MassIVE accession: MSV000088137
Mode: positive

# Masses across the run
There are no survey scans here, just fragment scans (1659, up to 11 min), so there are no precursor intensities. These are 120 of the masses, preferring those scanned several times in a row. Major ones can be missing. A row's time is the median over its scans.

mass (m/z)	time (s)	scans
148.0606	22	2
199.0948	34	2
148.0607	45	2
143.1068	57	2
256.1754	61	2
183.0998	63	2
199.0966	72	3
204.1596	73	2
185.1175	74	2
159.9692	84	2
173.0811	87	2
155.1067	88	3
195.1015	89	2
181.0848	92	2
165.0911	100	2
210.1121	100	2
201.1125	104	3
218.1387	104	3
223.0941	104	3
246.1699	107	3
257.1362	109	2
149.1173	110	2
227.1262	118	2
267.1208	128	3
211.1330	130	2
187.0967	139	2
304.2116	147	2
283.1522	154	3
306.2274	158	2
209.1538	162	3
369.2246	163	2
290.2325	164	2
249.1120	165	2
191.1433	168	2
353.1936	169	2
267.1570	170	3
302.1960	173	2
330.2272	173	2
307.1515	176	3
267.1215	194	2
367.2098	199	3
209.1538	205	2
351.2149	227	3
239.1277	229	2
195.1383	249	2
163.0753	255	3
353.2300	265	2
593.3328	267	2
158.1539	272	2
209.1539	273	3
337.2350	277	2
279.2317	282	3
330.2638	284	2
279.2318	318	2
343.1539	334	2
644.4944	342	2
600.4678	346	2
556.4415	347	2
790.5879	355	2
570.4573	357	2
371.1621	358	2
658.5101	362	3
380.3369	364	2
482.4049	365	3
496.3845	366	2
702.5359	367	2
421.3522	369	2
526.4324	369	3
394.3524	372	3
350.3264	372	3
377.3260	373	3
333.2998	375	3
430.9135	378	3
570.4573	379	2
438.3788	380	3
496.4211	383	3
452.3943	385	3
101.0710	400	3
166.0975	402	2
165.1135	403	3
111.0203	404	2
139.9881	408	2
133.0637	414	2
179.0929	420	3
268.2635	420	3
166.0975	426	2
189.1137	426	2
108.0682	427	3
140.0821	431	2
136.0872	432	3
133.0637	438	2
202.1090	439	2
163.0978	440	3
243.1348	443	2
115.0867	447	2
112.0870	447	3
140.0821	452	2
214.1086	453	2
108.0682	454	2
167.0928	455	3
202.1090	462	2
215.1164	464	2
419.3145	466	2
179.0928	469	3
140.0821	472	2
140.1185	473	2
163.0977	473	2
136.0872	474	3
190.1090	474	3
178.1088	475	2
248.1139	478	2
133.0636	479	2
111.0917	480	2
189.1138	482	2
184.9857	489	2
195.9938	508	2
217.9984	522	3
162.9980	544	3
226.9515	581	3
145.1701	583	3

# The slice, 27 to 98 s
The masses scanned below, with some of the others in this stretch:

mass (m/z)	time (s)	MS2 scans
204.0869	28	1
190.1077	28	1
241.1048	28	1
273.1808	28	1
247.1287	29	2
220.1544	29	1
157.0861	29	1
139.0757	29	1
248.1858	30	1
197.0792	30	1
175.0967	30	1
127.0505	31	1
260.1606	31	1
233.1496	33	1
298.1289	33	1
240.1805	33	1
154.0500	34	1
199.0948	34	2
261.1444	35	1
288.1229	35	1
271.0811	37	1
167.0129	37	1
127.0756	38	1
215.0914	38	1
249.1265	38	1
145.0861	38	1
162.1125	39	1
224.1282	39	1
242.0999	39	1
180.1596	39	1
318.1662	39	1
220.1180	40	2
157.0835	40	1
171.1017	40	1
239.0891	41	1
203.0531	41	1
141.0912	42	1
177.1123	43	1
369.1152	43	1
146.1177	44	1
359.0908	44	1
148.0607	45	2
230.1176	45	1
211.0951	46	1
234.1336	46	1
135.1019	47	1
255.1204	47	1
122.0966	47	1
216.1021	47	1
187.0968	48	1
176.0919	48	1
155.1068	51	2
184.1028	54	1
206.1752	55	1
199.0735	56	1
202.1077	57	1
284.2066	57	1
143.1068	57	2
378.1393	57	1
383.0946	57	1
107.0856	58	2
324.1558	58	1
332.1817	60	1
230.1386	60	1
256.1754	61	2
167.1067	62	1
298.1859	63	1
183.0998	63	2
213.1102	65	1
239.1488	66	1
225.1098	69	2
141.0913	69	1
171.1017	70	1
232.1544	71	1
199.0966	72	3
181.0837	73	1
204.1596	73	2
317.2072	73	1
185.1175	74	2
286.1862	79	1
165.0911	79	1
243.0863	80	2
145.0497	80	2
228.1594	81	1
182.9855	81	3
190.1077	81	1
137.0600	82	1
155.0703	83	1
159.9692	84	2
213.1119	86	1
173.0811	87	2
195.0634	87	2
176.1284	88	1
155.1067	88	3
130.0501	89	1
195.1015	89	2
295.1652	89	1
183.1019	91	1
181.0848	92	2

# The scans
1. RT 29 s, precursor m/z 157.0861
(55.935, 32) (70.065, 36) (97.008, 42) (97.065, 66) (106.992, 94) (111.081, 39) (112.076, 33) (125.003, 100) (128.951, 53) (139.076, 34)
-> Precursor loses H2O to 139.076, CH2O2 to 111.081, C2H4O2 to 97.065. Small ions: 139.076 C8H11O2+, 112.076 C6H10NO+, 111.081 C7H11O+, 97.065 C6H9O+.

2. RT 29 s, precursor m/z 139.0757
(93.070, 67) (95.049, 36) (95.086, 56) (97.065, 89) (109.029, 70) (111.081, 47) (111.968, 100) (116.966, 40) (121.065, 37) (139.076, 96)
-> Precursor loses CO to 111.081, C2H2O to 97.065, CO2 to 95.086, CH2O2 to 93.070. Small ions: 121.065 C8H9O+, 111.081 C7H11O+, 109.029 C6H5O2+, 97.065 C6H9O+, 95.086 C7H11+, 95.049 C6H7O+, 93.070 C7H9+.

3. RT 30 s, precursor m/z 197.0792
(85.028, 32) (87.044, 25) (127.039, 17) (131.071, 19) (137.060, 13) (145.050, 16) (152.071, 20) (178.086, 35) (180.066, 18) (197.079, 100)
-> Small ions: 152.071 C8H10NO2+, 145.050 C6H9O4+, 131.071 C6H11O3+, 127.039 C6H7O3+, 87.044 C4H7O2+, 85.028 C4H5O2+.

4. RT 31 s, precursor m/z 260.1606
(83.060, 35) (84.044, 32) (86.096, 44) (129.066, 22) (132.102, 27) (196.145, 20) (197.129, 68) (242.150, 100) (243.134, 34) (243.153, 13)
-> C11H22N3O4+; most likely C11H21N3O4 as [M+H]+. No structure assigned. Class: Carboxylic acids and derivatives.
Peak formulas, by exact mass: m/z 243.134 C11H19N2O4+ (loss of NH3) | m/z 242.150 C11H20N3O3+ (loss of H2O) | m/z 197.129 C10H17N2O2+ (loss of CH5NO2) | m/z 196.145 C10H18N3O+ (loss of CH2O2 + H2O) | m/z 132.102 C6H14NO2+ | m/z 129.066 C5H9N2O2+ | m/z 86.096 C5H12N+ | m/z 84.044 C4H6NO+ | m/z 83.060 C4H7N2+
Chance of each structure for C11H21N3O4 [M+H]+: Gln-Ile, CCC(C)C(NC(=O)C(N)CCC(N)=O)C(=O)O: 0.10 | Gln-Leu, CC(C)CC(NC(=O)C(N)CCC(N)=O)C(=O)O: 0.06 | other: 0.84

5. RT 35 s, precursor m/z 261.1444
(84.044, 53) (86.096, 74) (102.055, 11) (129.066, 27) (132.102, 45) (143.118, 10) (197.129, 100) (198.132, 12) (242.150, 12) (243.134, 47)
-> C11H21N2O5+; most likely C11H20N2O5 as [M+H]+. No structure assigned. Class: Carboxylic acids and derivatives.
Peak formulas, by exact mass: m/z 243.134 C11H19N2O4+ (loss of H2O) | m/z 197.129 C10H17N2O2+ (loss of CH2O2 + H2O) | m/z 143.118 C7H15N2O+ | m/z 132.102 C6H14NO2+ | m/z 129.066 C5H9N2O2+ | m/z 102.055 C4H8NO2+ | m/z 86.096 C5H12N+ | m/z 84.044 C4H6NO+
Chance of each structure for C11H20N2O5 [M+H]+: glutamylisoleucine, CCC(C)C(NC(=O)C(N)CCC(=O)O)C(=O)O: 0.43 | Glu-Leu, CC(C)CC(NC(=O)C(N)CCC(=O)O)C(=O)O: 0.03 | gamma-Glu-Ile, CCC(C)C(NC(=O)CCC(N)C(=O)O)C(=O)O: 0.03 | other: 0.51

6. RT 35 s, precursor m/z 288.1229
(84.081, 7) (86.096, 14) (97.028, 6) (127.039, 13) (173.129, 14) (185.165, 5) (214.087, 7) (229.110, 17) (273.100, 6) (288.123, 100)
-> Small ions: 173.129 C8H17N2O2+, 127.039 C6H7O3+, 97.028 C5H5O2+, 86.096 C5H12N+, 84.081 C5H10N+. Commonly read as 86.096 (leucine or isoleucine immonium), 84.081 (lysine or pipecolate immonium), though other structures fit.

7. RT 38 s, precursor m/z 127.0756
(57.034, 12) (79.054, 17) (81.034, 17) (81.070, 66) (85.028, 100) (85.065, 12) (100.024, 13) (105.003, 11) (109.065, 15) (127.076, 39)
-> The ion is C7H11O2+.
Peak formulas, by exact mass: m/z 127.076 C7H11O2+ precursor | m/z 109.065 C7H9O+ (loss of H2O) | m/z 85.065 C5H9O+ (loss of C2H2O) | m/z 85.028 C4H5O2+ (loss of C3H6) | m/z 81.070 C6H9+ (loss of CH2O2) | m/z 81.034 C5H5O+ (loss of C2H6O) | m/z 79.054 C6H7+ (loss of CH4O2) | m/z 57.034 C3H5O+ (loss of C4H6O)

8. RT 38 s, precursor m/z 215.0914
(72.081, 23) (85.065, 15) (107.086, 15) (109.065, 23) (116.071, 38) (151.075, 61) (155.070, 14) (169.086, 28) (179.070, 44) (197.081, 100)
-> The ion is C10H15O5+.
Peak formulas, by exact mass: m/z 197.081 C10H13O4+ (loss of H2O) | m/z 179.070 C10H11O3+ (loss of 2 H2O) | m/z 169.086 C9H13O3+ (loss of CH2O2) | m/z 155.070 C8H11O3+ (loss of C2H4O2) | m/z 151.075 C9H11O2+ (loss of CH2O2 + H2O) | m/z 109.065 C7H9O+ | m/z 107.086 C8H11+ | m/z 85.065 C5H9O+

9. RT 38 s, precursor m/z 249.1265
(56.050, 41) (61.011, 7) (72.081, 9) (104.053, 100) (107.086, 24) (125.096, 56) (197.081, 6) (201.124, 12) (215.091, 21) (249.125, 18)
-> [M+H]+ of C10H20N2O3S; a weak lead is met-val, CSCCC(N)C(=O)NC(C(=O)O)C(C)C or something close to it. Class: Carboxylic acids and derivatives.
Peak formulas, by exact mass: m/z 249.125 C10H21N2O3S+ precursor | m/z 201.124 C9H17N2O3+ (loss of CH4S) | m/z 125.096 C8H13O+ | m/z 107.086 C8H11+ | m/z 104.053 C4H10NS+ | m/z 72.081 C4H10N+ | m/z 61.011 C2H5S+ | m/z 56.050 C3H6N+

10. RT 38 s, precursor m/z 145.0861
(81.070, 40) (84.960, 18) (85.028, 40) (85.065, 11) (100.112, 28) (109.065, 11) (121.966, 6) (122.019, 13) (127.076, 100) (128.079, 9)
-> C7H13O3+; most likely C7H12O3 as [M+H]+. No structure assigned.
Peak formulas, by exact mass: m/z 127.076 C7H11O2+ (loss of H2O) | m/z 109.065 C7H9O+ (loss of 2 H2O) | m/z 85.065 C5H9O+ (loss of C2H4O2) | m/z 85.028 C4H5O2+ (loss of C3H8O) | m/z 81.070 C6H9+ (loss of CH2O2 + H2O)
Chance of each structure for C7H12O3 [M+H]+: 3-(oxolan-2-yl)propanoic acid, O=C(O)CCC1CCCO1: 0.06 | 5-(2-hydroxypropyl)oxolan-2-one, CC(O)CC1CCC(=O)O1: 0.04 | other: 0.90

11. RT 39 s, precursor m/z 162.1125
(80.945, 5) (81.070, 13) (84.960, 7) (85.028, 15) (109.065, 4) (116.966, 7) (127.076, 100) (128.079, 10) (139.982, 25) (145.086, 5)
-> Comes out with scan 10, and the two masses fit one molecule, C7H12O3, as [M+H]+ there and [M+NH4]+ here. That would make the ion C7H16NO3+.
Peak formulas, by exact mass: m/z 145.086 C7H13O3+ (loss of NH3) | m/z 127.076 C7H11O2+ (loss of H2O + NH3) | m/z 109.065 C7H9O+ (loss of 2 H2O + NH3) | m/z 85.028 C4H5O2+ | m/z 81.070 C6H9+

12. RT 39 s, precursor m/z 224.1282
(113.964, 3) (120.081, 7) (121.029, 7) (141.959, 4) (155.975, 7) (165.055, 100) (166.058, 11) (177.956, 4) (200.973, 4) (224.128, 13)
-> C12H18NO3+; most likely C12H18NO3 as [M]+. No structure assigned.
Peak formulas, by exact mass: m/z 224.128 C12H18NO3+ precursor | m/z 165.055 C9H9O3+ (loss of C3H9N) | m/z 121.029 C7H5O2+ | m/z 120.081 C8H10N+
Chance of each structure for C12H18NO3 [M]+: 4-Hydroxybenzoylcholine, C[N+](C)(C)CCOC(=O)c1ccc(O)cc1: 0.30 | other: 0.70

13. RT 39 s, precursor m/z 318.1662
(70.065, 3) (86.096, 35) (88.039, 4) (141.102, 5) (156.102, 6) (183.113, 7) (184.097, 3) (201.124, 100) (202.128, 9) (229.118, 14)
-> C13H24N3O6+; most likely C13H23N3O6 as [M+H]+. No structure assigned. Class: Polypeptides.
Peak formulas, by exact mass: m/z 229.118 C10H17N2O4+ (loss of C3H7NO2) | m/z 201.124 C9H17N2O3+ | m/z 183.113 C9H15N2O2+ | m/z 156.102 C8H14NO2+ | m/z 141.102 C7H13N2O+ | m/z 88.039 C3H6NO2+ | m/z 86.096 C5H12N+
Chance of each structure for C13H23N3O6 [M+H]+: Asp-Leu-Ala, CC(C)CC(NC(=O)C(N)CC(=O)O)C(=O)NC(C)C(=O)O: 0.12 | Asp-Ile-Ala, CCC(C)C(NC(=O)C(N)CC(=O)O)C(=O)NC(C)C(=O)O: 0.07 | other: 0.81

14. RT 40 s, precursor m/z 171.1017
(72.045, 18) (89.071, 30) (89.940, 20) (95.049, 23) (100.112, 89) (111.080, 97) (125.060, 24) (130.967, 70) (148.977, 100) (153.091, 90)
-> Precursor loses H2O to 153.091, C2H6O to 125.060, C2H4O2 to 111.080. Small ions: 125.060 C7H9O2+, 111.080 C7H11O+, 95.049 C6H7O+.

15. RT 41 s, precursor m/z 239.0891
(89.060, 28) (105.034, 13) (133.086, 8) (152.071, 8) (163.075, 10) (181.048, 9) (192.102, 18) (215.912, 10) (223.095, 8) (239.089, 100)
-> Small ions: 133.086 C6H13O3+, 89.060 C4H9O2+. Commonly read as 133.086 (polyethylene glycol unit), 89.060 (polyethylene glycol unit), though other structures fit.

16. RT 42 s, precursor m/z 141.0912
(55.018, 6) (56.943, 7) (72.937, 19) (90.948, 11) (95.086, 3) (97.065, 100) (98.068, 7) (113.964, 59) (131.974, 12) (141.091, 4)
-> The ion is C8H13O2+. Possibly formed in the source. Much of the strong signal is not assigned to this ion.

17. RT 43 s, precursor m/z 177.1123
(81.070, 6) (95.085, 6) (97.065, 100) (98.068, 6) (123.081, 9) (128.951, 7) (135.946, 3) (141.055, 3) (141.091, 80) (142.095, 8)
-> C8H17O4+; most likely C8H16O4 as [M+H]+. No structure assigned.
Peak formulas, by exact mass: m/z 141.091 C8H13O2+ (loss of 2 H2O) | m/z 123.081 C8H11O+ (loss of 3 H2O) | m/z 97.065 C6H9O+ | m/z 95.085 C7H11+ | m/z 81.070 C6H9+
Chance of each structure for C8H16O4 [M+H]+: CC(O)C1(O)CCC(O)OC1C (in silico): 0.18 | 2,3-Dihydropyrenophorolic acid, CC(O)CCC(O)CCC(=O)O: 0.04 | other: 0.78

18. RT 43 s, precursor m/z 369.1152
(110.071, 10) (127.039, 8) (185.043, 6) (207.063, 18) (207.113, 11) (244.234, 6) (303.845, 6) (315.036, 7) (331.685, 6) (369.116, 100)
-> Ion formula probably C15H22NaO9+.

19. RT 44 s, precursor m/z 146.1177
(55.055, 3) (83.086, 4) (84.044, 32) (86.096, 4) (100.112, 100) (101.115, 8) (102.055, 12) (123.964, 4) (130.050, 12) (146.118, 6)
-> The ion is C7H16NO2+. Class: Carboxylic acids and derivatives.
Peak formulas, by exact mass: m/z 146.118 C7H16NO2+ precursor | m/z 102.055 C4H8NO2+ (loss of C3H8) | m/z 100.112 C6H14N+ (loss of CH2O2) | m/z 86.096 C5H12N+ (loss of C2H4O2) | m/z 84.044 C4H6NO+

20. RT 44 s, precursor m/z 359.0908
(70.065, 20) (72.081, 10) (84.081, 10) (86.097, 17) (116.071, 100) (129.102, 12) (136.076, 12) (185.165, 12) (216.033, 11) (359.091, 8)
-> C14H19N2O7S+; most likely C14H18N2O7S as [M+H]+. No structure assigned. Class: Carboxylic acids and derivatives.
Peak formulas, by exact mass: m/z 359.091 C14H19N2O7S+ precursor | m/z 216.033 C8H10NO4S+ | m/z 136.076 C8H10NO+ | m/z 129.102 C6H13N2O+ | m/z 116.071 C5H10NO2+ | m/z 86.097 C5H12N+ | m/z 84.081 C5H10N+ | m/z 72.081 C4H10N+ | m/z 70.065 C4H8N+
Chance of each structure for C14H18N2O7S [M+H]+: NC(Cc1ccc(OS(=O)(=O)O)cc1)C(=O)N1CCCC1C(=O)O (in silico): 0.21 | other: 0.79

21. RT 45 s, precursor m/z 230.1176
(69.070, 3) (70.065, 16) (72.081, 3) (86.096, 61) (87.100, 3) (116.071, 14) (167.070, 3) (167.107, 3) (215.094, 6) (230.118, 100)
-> C14H16NO2+; most likely C14H15NO2 as [M+H]+. No structure assigned.

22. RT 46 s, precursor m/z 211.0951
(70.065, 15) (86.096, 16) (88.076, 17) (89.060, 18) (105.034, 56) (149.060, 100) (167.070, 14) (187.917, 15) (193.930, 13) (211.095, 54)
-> Small ions: 89.060 C4H9O2+, 88.076 C4H10NO+, 70.065 C4H8N+. Commonly read as 89.060 (polyethylene glycol unit), though other structures fit.

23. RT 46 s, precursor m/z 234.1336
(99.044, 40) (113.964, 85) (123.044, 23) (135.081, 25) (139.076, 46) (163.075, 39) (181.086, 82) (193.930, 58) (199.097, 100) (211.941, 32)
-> C10H20NO5+; most likely C10H16O5 as [M+NH4]+. No structure assigned.
Peak formulas, by exact mass: m/z 199.097 C10H15O4+ (loss of H2O + NH3) | m/z 181.086 C10H13O3+ (loss of 2 H2O + NH3) | m/z 163.075 C10H11O2+ | m/z 139.076 C8H11O2+ | m/z 135.081 C9H11O+ | m/z 123.044 C7H7O2+ | m/z 99.044 C5H7O2+

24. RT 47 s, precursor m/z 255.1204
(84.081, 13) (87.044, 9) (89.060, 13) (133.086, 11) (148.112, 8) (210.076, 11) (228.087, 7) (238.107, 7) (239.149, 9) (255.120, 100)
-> Small ions: 148.112 C10H14N+, 133.086 C6H13O3+, 89.060 C4H9O2+, 87.044 C4H7O2+, 84.081 C5H10N+. Commonly read as 133.086 (polyethylene glycol unit), 89.060 (polyethylene glycol unit), 84.081 (lysine or pipecolate immonium), though other structures fit.

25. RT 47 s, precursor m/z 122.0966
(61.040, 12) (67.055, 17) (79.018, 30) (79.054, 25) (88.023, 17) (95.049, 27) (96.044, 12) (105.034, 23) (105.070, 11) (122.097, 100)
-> The ion is C8H12N+. This scan alone may not settle the call.

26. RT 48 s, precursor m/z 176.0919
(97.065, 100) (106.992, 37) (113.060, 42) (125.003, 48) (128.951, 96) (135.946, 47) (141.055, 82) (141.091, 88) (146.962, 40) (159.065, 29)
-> The ion is C7H14NO4+. Much of the strong signal is not assigned to this ion.

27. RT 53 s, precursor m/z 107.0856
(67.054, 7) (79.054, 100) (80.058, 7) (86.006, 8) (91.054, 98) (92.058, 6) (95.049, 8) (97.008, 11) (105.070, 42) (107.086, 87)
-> The ion is C8H11+.
Peak formulas, by exact mass: m/z 107.086 C8H11+ precursor | m/z 91.054 C7H7+ (loss of CH4) | m/z 79.054 C6H7+ (loss of C2H4) | m/z 67.054 C5H7+ (loss of C3H4)
Chance of each structure for C8H12O [M+H-H2O]+: 2,5-dimethylcyclohexa-2,4-dien-1-ol, CC1=CC=C(C)C(O)C1: 0.07 | 1,5-dimethylcyclohexa-2,4-dien-1-ol, CC1=CC=CC(C)(O)C1: 0.06 | 1,4-dimethylcyclohexa-2,4-dien-1-ol, CC1=CCC(C)(O)C=C1: 0.05 | other: 0.82

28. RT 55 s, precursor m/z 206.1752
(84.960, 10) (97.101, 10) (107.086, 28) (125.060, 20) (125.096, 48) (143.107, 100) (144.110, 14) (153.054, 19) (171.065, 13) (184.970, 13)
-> C10H24NO3+; most likely C10H20O3 as [M+NH4]+. No structure assigned.
Peak formulas, by exact mass: m/z 143.107 C8H15O2+ | m/z 125.096 C8H13O+ | m/z 107.086 C8H11+ | m/z 97.101 C7H13+

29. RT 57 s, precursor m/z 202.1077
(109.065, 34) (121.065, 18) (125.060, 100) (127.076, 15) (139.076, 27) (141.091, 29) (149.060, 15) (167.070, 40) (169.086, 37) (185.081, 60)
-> The ion is C9H16NO4+.
Peak formulas, by exact mass: m/z 185.081 C9H13O4+ (loss of NH3) | m/z 167.070 C9H11O3+ (loss of H2O + NH3) | m/z 149.060 C9H9O2+ (loss of 2 H2O + NH3) | m/z 141.091 C8H13O2+ (loss of CH3NO2) | m/z 139.076 C8H11O2+ (loss of CH5NO2) | m/z 127.076 C7H11O2+ (loss of C2H5NO2) | m/z 125.060 C7H9O2+ (loss of C2H7NO2) | m/z 121.065 C8H9O+ | m/z 109.065 C7H9O+ (loss of C2H7NO3)

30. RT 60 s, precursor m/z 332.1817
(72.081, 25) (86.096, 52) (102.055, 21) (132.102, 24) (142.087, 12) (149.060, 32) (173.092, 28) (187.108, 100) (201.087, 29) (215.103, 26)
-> C14H26N3O6+; most likely C14H25N3O6 as [M+H]+. No structure assigned.
Peak formulas, by exact mass: m/z 215.103 C9H15N2O4+ | m/z 201.087 C8H13N2O4+ | m/z 187.108 C8H15N2O3+ | m/z 173.092 C7H13N2O3+ | m/z 149.060 C9H9O2+ | m/z 142.087 C7H12NO2+ | m/z 132.102 C6H14NO2+ | m/z 102.055 C4H8NO2+ | m/z 86.096 C5H12N+ | m/z 72.081 C4H10N+

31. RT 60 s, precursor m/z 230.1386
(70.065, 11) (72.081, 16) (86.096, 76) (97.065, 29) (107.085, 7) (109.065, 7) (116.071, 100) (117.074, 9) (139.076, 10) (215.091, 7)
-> The ion is C11H20NO4+. Class: Carboxylic acids and derivatives.
Peak formulas, by exact mass: m/z 139.076 C8H11O2+ (loss of C3H9NO2) | m/z 116.071 C5H10NO2+ | m/z 109.065 C7H9O+ | m/z 107.085 C8H11+ | m/z 97.065 C6H9O+ | m/z 86.096 C5H12N+ | m/z 72.081 C4H10N+ | m/z 70.065 C4H8N+

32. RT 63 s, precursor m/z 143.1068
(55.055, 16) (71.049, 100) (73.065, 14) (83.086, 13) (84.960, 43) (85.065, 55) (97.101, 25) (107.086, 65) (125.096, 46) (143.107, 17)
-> C8H15O2+; most likely C8H14O2 as [M+H]+. No structure assigned.
Peak formulas, by exact mass: m/z 143.107 C8H15O2+ precursor | m/z 125.096 C8H13O+ (loss of H2O) | m/z 107.086 C8H11+ (loss of 2 H2O) | m/z 97.101 C7H13+ (loss of CH2O2) | m/z 85.065 C5H9O+ (loss of C3H6O) | m/z 83.086 C6H11+ (loss of C2H4O2) | m/z 73.065 C4H9O+ (loss of C4H6O) | m/z 71.049 C4H7O+ (loss of C4H8O) | m/z 55.055 C4H7+ (loss of C4H8O2)

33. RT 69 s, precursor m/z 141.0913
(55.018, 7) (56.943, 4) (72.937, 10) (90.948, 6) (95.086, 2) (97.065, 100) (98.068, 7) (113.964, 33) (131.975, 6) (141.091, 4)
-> The ion is C8H13O2+.
Peak formulas, by exact mass: m/z 141.091 C8H13O2+ precursor | m/z 97.065 C6H9O+ (loss of C2H4O) | m/z 55.018 C3H3O+ (loss of C5H10O)
Chance of each structure for C8H12O2 [M+H]+: ethenyl hex-2-enoate, C=COC(=O)C=CCCC: 0.23 | 6-ethenoxyhex-1-en-3-one, C=COCCCC(=O)C=C: 0.07 | CCCC=CC(=O)CC=O (in silico): 0.05 | 5-oxooct-6-enal, CC=CC(=O)CCCC=O: 0.04 | ethenyl 4-methylpent-2-enoate, C=COC(=O)C=CC(C)C: 0.04 | other: 0.57

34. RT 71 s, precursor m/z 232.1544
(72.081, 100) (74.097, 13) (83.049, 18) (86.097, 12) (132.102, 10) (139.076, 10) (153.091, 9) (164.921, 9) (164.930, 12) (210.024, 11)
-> The ion is C11H22NO4+. Class: Carboxylic acids and derivatives.
Peak formulas, by exact mass: m/z 153.091 C9H13O2+ | m/z 139.076 C8H11O2+ | m/z 132.102 C6H14NO2+ | m/z 86.097 C5H12N+ | m/z 83.049 C5H7O+ | m/z 74.097 C4H12N+ | m/z 72.081 C4H10N+

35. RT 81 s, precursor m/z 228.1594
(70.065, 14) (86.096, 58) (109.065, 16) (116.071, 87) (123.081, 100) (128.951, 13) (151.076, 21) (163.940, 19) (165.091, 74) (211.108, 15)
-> The ion is C12H22NO3+.
Peak formulas, by exact mass: m/z 165.091 C10H13O2+ | m/z 151.076 C9H11O2+ | m/z 123.081 C8H11O+ | m/z 109.065 C7H9O+

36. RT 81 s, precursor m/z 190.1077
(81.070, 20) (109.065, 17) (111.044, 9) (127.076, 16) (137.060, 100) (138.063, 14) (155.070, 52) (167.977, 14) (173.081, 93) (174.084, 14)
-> C8H16NO4+; most likely C8H12O4 as [M+NH4]+. No structure assigned.
Peak formulas, by exact mass: m/z 173.081 C8H13O4+ (loss of NH3) | m/z 155.070 C8H11O3+ (loss of H2O + NH3) | m/z 137.060 C8H9O2+ (loss of 2 H2O + NH3) | m/z 127.076 C7H11O2+ (loss of CH5NO2) | m/z 111.044 C6H7O2+ | m/z 109.065 C7H9O+ | m/z 81.070 C6H9+

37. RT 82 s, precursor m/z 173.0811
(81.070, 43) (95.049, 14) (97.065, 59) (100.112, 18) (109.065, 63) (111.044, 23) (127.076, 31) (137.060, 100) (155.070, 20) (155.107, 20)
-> The ion is C8H13O4+.
Peak formulas, by exact mass: m/z 155.070 C8H11O3+ (loss of H2O) | m/z 137.060 C8H9O2+ (loss of 2 H2O) | m/z 127.076 C7H11O2+ (loss of CH2O2) | m/z 111.044 C6H7O2+ (loss of C2H6O2) | m/z 109.065 C7H9O+ (loss of CH2O2 + H2O) | m/z 97.065 C6H9O+ (loss of C2H4O3) | m/z 95.049 C6H7O+ (loss of C2H6O3) | m/z 81.070 C6H9+ (loss of C2H4O4)

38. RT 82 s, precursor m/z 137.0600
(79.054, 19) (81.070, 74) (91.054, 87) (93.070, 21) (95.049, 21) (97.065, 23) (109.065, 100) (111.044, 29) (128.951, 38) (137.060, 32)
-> The ion is C8H9O2+.
Peak formulas, by exact mass: m/z 137.060 C8H9O2+ precursor | m/z 111.044 C6H7O2+ (loss of C2H2) | m/z 109.065 C7H9O+ (loss of CO) | m/z 95.049 C6H7O+ (loss of C2H2O) | m/z 93.070 C7H9+ (loss of CO2) | m/z 91.054 C7H7+ (loss of CH2O2) | m/z 81.070 C6H9+ (loss of C2O2) | m/z 79.054 C6H7+ (loss of C2H2O2)

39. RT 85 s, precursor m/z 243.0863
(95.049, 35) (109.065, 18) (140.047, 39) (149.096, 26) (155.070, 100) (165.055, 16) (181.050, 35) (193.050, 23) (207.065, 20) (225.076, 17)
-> Best formula C11H14O6 as [M+H]+; not identified further.
Peak formulas, by exact mass: m/z 225.076 C11H13O5+ (loss of H2O) | m/z 207.065 C11H11O4+ (loss of 2 H2O) | m/z 193.050 C10H9O4+ | m/z 181.050 C9H9O4+ (loss of C2H6O2) | m/z 165.055 C9H9O3+ (loss of C2H6O3) | m/z 155.070 C8H11O3+ (loss of C3H4O3) | m/z 140.047 C7H8O3+• | m/z 109.065 C7H9O+ | m/z 95.049 C6H7O+

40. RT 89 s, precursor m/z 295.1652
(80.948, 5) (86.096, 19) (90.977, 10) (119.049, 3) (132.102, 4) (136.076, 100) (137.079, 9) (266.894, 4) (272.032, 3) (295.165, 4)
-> Putatively H-Tyr-Ile-OH (C15H22N2O4, [M+H]+): CCC(C)C(NC(=O)C(N)Cc1ccc(O)cc1)C(=O)O The spectrum does not separate it from H-Tyr-Leu-OH (CC(C)CC(NC(=O)C(N)Cc1ccc(O)cc1)C(=O)O). Compound class: Carboxylic acids and derivatives.
Peak formulas, by exact mass: m/z 295.165 C15H23N2O4+ precursor | m/z 136.076 C8H10NO+ | m/z 132.102 C6H14NO2+ | m/z 119.049 C8H7O+ | m/z 86.096 C5H12N+

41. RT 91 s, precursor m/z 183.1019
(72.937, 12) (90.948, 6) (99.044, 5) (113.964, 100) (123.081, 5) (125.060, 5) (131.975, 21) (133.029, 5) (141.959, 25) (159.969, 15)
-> The ion is C10H15O3+. Possibly formed in the source. Much of the strong signal is not assigned to this ion.

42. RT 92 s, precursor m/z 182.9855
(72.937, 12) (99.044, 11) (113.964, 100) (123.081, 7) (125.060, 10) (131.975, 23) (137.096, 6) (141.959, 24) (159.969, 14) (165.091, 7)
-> Reads as inorganic or metal-containing ion.

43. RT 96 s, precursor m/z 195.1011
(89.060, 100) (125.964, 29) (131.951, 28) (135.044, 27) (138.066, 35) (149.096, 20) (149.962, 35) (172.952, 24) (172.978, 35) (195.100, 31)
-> The ion is C11H15O3+. This scan alone may not settle the call.

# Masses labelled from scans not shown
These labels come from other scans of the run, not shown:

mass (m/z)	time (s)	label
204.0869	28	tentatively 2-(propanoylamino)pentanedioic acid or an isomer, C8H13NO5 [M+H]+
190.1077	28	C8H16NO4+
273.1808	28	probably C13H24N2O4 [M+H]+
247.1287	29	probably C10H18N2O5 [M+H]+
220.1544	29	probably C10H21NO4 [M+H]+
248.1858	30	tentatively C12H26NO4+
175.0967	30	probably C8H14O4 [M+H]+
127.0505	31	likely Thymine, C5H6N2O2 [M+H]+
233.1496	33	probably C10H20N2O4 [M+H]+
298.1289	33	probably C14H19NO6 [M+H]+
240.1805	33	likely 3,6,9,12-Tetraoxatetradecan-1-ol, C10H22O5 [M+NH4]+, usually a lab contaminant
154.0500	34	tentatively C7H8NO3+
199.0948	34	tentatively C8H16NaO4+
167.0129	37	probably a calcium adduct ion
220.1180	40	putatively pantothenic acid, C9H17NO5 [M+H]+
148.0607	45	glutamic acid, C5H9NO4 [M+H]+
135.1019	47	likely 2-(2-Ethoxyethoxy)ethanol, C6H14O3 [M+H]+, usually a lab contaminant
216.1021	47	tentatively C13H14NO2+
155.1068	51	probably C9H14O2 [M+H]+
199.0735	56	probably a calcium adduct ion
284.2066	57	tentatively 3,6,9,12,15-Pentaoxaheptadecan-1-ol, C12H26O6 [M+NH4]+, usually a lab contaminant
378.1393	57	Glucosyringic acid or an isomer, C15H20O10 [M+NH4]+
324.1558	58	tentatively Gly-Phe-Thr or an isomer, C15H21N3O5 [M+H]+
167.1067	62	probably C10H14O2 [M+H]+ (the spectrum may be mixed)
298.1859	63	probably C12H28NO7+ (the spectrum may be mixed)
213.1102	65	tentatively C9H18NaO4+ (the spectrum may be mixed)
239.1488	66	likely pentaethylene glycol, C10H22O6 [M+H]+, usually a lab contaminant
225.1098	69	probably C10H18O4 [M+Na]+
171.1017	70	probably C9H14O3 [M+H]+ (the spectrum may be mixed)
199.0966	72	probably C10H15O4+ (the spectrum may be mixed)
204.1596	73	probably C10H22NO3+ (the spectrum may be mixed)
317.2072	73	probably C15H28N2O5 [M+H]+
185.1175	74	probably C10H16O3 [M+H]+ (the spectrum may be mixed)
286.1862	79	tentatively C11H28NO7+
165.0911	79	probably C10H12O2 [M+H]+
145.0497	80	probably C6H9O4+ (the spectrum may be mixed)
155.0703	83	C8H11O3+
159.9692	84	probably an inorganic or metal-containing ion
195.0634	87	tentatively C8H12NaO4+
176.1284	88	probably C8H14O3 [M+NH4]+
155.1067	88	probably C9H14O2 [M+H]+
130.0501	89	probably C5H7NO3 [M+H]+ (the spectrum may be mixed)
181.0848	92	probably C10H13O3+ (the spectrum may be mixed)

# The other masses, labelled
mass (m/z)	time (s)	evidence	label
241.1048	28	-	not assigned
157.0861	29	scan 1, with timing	probably [M+H-H2O]+ of the molecule that gives 175.0967 (C8H14O4)
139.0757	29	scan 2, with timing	probably [M+H-2H2O]+ of the molecule that gives 175.0967 (C8H14O4)
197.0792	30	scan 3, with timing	probably [M+Na]+ of the molecule that gives 175.0967 (C8H14O4)
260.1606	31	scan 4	probably C11H21N3O4 [M+H]+
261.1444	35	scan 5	probably C11H20N2O5 [M+H]+
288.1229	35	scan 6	not assigned
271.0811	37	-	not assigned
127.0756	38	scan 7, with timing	probably [M+H-H2O]+ of the molecule that gives 145.0861 (C7H12O3)
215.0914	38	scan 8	C10H15O5+
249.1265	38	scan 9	tentatively met-val or an isomer, C10H20N2O3S [M+H]+
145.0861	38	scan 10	probably C7H12O3 [M+H]+
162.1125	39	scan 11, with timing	probably [M+NH4]+ of the molecule that gives 145.0861 (C7H12O3)
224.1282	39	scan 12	probably C12H18NO3 [M]+
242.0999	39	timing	probably [M+Na]+ of the molecule that gives 220.1180 (putatively pantothenic acid)
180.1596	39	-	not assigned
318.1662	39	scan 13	probably C13H23N3O6 [M+H]+
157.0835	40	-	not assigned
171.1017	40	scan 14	not assigned
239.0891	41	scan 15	not assigned
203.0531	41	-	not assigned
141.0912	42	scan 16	probably C8H13O2+ (the spectrum may be mixed)
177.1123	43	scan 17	probably C8H16O4 [M+H]+
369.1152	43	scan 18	tentatively C15H22NaO9+
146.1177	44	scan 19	C7H16NO2+
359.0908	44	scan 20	probably C14H18N2O7S [M+H]+
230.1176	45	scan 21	probably C14H15NO2 [M+H]+
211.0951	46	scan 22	not assigned
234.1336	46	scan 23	probably C10H16O5 [M+NH4]+
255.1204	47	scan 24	not assigned
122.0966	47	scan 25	probably C8H12N+
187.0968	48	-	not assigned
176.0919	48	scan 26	probably C7H14NO4+ (the spectrum may be mixed)
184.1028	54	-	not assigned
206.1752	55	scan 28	probably C10H20O3 [M+NH4]+
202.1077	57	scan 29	C9H16NO4+
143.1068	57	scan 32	probably C8H14O2 [M+H]+
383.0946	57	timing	probably [M+Na]+ of the molecule that gives 378.1393 (Glucosyringic acid or an isomer)
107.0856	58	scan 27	C8H11+
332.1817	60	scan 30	probably C14H25N3O6 [M+H]+
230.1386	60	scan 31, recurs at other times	C11H20NO4+ (perhaps background, or a peak's tail)
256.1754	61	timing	probably [M+NH4]+ of the molecule that gives 239.1488 (likely pentaethylene glycol), usually a lab contaminant
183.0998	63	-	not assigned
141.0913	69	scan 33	C8H13O2+
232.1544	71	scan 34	C11H22NO4+
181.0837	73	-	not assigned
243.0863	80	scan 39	probably C11H14O6 [M+H]+
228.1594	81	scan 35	C12H22NO3+
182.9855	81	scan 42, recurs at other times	probably an inorganic or metal-containing ion (perhaps background, or a peak's tail)
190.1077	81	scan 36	probably C8H12O4 [M+NH4]+
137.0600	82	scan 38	C8H9O2+
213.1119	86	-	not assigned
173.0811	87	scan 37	C8H13O4+
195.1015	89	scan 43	probably C11H15O3+
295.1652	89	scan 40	putatively H-Tyr-Ile-OH or an isomer, C15H22N2O4 [M+H]+
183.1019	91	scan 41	probably C10H15O3+ (the spectrum may be mixed)

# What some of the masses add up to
- At 30 s, 4 masses probably come from one molecule, C8H14O4: 175.0967 [M+H]+, 197.0792 [M+Na]+, 157.0861 [M+H-H2O]+ and 139.0757 [M+H-2H2O]+.
- At 38 s, 3 masses probably come from one molecule, C7H12O3: 145.0861 [M+H]+, 162.1125 [M+NH4]+ and 127.0756 [M+H-H2O]+.
- At 40 s, 2 masses probably come from one molecule, putatively pantothenic acid (C9H17NO5): 220.1180 [M+H]+ and 242.0999 [M+Na]+.
- At 57 s, 2 masses probably come from one molecule, Glucosyringic acid or an isomer (C15H20O10): 378.1393 [M+NH4]+ and 383.0946 [M+Na]+.
- At 66 s, 2 masses probably come from one molecule, likely pentaethylene glycol (C10H22O6), usually a lab contaminant: 239.1488 [M+H]+ and 256.1754 [M+NH4]+.